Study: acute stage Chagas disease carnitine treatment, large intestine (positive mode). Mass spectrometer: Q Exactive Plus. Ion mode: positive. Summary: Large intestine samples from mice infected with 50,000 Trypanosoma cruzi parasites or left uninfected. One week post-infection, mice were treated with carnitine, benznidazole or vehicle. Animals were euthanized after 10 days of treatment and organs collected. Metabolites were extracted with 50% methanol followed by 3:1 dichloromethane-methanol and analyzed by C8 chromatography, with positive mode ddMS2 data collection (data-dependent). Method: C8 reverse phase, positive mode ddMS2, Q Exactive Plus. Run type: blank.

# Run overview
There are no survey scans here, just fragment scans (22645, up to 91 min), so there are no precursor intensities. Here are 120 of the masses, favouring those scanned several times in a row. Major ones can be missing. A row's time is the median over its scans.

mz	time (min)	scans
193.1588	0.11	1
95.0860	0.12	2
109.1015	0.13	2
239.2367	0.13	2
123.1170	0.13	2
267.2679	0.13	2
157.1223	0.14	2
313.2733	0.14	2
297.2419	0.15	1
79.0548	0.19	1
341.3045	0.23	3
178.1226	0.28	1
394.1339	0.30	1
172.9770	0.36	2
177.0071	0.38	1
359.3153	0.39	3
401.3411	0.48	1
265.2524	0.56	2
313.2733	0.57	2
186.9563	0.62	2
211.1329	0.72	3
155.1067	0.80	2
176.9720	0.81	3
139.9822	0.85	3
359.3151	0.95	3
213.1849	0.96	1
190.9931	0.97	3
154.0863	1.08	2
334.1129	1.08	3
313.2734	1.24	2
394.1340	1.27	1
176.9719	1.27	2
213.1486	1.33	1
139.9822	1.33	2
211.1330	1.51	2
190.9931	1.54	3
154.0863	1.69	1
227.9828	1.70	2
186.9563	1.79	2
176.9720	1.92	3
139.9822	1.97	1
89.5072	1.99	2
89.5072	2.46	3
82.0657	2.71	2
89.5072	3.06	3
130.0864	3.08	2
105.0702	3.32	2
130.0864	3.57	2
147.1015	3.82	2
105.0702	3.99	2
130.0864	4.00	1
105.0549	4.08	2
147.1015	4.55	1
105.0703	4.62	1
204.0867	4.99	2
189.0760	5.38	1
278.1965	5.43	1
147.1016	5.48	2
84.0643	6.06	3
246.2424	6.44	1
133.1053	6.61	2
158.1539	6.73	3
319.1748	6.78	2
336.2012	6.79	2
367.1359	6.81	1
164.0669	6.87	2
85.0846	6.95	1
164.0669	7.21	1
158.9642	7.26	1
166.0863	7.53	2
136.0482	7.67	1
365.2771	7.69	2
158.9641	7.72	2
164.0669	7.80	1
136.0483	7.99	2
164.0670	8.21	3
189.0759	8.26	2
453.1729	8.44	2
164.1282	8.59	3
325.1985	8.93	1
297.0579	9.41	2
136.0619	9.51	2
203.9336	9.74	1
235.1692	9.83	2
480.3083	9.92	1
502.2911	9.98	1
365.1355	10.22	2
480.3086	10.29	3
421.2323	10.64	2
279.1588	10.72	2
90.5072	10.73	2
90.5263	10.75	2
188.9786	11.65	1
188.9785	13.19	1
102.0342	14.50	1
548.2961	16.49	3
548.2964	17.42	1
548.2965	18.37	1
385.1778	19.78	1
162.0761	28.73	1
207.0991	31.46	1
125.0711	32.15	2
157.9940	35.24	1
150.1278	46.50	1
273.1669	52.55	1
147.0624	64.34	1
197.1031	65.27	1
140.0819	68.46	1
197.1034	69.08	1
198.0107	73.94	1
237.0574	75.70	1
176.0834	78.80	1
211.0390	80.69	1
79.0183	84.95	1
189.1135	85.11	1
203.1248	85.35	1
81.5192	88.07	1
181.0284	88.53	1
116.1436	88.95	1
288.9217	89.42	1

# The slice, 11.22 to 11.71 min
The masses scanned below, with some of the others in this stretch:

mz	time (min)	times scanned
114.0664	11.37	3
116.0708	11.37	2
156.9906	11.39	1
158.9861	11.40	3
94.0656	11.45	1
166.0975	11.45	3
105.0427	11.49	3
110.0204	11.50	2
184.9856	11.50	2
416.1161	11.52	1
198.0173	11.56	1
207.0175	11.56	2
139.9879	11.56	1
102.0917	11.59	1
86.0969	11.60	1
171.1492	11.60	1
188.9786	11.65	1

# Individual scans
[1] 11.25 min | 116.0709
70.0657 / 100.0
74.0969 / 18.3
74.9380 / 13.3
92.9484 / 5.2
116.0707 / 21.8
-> [M+H]+ of C5H9NO2; probably Proline, O=C(O)C1CCCN1 or a near isomer. Class: Carboxylic acids and derivatives.
Ranked candidates for C5H9NO2 [M+H]+:
40% Proline, O=C(O)C1CCCN1
3% 2-(prop-1-enylamino)acetic acid, CC=CNCC(=O)O
57% none of these
Peak formulas, by exact mass:
70.0657: C4H8N+ (CH2O2 lost)
116.0707: precursor

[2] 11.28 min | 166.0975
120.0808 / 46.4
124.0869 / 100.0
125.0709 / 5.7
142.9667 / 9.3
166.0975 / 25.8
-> C8H12N3O+; most likely C8H11N3O as [M+H]+. No structure assigned. Class: Organonitrogen compounds.
Peak formulas, by exact mass:
124.0869: C6H10N3+ (C2H2O lost)
125.0709: C6H9N2O+ (C2H3N lost)
166.0975: precursor

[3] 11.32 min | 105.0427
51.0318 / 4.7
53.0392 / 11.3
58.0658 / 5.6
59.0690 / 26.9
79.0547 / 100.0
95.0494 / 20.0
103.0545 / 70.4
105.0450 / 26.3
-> No annotation.

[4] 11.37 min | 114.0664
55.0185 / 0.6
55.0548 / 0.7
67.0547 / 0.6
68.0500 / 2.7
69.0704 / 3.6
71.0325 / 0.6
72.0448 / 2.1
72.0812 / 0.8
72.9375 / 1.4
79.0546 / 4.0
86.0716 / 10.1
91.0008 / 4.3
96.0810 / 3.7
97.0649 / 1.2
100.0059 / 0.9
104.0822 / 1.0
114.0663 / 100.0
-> C4H8N3O+; most likely C4H7N3O as [M+H]+. No structure assigned.

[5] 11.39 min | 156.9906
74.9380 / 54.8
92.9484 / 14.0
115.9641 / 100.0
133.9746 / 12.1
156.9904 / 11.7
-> Reads as inorganic or metal-containing ion.

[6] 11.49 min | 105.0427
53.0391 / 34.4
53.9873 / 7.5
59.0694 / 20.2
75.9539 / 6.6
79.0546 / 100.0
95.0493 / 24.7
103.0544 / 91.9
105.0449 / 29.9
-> Unknown.

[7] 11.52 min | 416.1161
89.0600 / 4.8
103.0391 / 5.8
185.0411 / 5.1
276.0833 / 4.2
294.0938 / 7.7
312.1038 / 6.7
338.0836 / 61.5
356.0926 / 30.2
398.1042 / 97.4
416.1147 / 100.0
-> C15H23NNaO11+; most likely C15H23NO11 as [M+Na]+. No structure assigned.

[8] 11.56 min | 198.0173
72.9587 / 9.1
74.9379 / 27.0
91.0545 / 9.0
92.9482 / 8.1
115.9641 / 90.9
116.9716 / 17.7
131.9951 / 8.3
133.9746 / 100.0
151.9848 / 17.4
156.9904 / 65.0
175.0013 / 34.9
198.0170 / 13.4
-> Reads as inorganic or metal-containing ion.

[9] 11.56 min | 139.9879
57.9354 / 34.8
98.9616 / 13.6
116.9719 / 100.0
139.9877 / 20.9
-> Reads as inorganic or metal-containing ion.

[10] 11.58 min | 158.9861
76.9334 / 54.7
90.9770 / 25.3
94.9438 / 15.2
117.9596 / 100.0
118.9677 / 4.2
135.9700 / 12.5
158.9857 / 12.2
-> Reads as inorganic or metal-containing ion.

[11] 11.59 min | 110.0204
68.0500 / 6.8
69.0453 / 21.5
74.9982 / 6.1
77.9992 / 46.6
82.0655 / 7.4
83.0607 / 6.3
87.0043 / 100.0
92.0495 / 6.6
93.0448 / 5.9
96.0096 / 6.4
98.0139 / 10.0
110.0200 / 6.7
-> Not annotated.

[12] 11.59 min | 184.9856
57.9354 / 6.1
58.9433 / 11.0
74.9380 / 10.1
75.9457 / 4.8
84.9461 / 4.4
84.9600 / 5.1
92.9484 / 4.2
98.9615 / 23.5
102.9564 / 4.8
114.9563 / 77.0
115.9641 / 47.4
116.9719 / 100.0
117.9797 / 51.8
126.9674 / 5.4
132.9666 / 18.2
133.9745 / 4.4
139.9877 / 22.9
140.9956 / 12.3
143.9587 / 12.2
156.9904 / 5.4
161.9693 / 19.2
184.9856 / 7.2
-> Reads as inorganic or metal-containing ion.

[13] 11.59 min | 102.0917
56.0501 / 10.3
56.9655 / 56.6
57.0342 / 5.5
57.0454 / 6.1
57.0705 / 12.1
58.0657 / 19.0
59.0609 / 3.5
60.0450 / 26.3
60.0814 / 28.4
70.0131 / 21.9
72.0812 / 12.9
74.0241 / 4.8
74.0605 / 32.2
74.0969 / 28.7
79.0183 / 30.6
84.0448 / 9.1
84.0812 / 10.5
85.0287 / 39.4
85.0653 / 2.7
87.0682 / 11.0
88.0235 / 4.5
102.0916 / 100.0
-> Tentative composition C5H12NO+.
Peak formulas, by exact mass:
56.0501: C3H6N+ (C2H6O lost)
57.0342: C3H5O+ (C2H7N lost)
57.0705: C4H9+ (CH3NO lost)
58.0657: C3H8N+ (C2H4O lost)
60.0450: C2H6NO+ (C3H6 lost)
60.0814: C3H10N+ (C2H2O lost)
72.0812: C4H10N+ (CH2O lost)
74.0605: C3H8NO+ (C2H4 lost)
74.0969: C4H12N+ (CO lost)
84.0812: C5H10N+ (H2O lost)
85.0653: C5H9O+ (NH3 lost)
102.0916: precursor

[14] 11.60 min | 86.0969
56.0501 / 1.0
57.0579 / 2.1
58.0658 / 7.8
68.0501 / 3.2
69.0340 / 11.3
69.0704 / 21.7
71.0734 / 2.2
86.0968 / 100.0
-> Neutral losses: NH3 to 69.0704, C2H4 to 58.0658.

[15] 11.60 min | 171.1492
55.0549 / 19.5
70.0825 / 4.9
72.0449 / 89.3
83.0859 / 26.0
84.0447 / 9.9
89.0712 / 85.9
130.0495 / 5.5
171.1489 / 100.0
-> [M+H]+ of C9H18N2O; best candidate, uncertain: 3-Cyclohexyl-1,1-dimethylurea, CN(C)C(=O)NC1CCCCC1.
Ranked candidates for C9H18N2O [M+H]+:
55% 3-Cyclohexyl-1,1-dimethylurea, CN(C)C(=O)NC1CCCCC1
45% none of these
Peak formulas, by exact mass:
55.0549: C4H7+
72.0449: C3H6NO+ (C6H13N lost)
83.0859: C6H11+ (C3H8N2O lost)
84.0447: C4H6NO+ (C5H13N lost)
89.0712: C3H9N2O+ (C6H10 lost)
171.1489: precursor

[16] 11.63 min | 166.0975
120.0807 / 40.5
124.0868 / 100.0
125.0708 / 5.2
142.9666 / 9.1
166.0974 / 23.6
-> C8H12N3O+; most likely C8H11N3O as [M+H]+. No structure assigned. Class: Organonitrogen compounds.
Peak formulas, by exact mass:
124.0868: C6H10N3+ (C2H2O lost)
125.0708: C6H9N2O+ (C2H3N lost)
166.0974: precursor

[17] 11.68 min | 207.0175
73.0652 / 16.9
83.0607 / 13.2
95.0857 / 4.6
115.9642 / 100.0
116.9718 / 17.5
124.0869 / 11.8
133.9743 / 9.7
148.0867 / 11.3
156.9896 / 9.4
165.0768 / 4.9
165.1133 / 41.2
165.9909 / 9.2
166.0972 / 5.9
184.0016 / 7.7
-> Fragments with one fitting formula: 83.0607 C4H7N2+.

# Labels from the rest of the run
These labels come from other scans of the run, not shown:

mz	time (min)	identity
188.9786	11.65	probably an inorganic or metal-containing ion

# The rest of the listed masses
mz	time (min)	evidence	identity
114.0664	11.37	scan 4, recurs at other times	probably C4H7N3O [M+H]+ (perhaps background, or a peak's tail)
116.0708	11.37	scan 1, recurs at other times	likely Proline or an isomer, C5H9NO2 [M+H]+ (perhaps background, or a peak's tail)
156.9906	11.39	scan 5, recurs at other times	probably an inorganic or metal-containing ion (perhaps background, or a peak's tail)
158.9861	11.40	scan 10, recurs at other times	probably an inorganic or metal-containing ion (perhaps background, or a peak's tail)
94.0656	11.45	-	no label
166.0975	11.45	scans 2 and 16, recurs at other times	probably C8H11N3O [M+H]+ (perhaps background, or a peak's tail)
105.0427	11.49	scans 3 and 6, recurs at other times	no label (perhaps background, or a peak's tail)
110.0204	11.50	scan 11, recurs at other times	no label (perhaps background, or a peak's tail)
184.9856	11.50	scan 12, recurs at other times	probably an inorganic or metal-containing ion (perhaps background, or a peak's tail)
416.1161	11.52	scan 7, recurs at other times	probably C15H23NO11 [M+Na]+ (perhaps background, or a peak's tail)
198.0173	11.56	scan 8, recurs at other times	probably an inorganic or metal-containing ion (perhaps background, or a peak's tail)
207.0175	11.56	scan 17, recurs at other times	no label (perhaps background, or a peak's tail)
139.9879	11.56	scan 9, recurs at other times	probably an inorganic or metal-containing ion (perhaps background, or a peak's tail)
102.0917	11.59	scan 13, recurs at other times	tentatively C5H12NO+ (perhaps background, or a peak's tail)
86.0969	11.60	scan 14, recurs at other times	no label (perhaps background, or a peak's tail)
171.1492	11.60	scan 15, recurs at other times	tentatively 3-Cyclohexyl-1,1-dimethylurea, C9H18N2O [M+H]+ (perhaps background, or a peak's tail)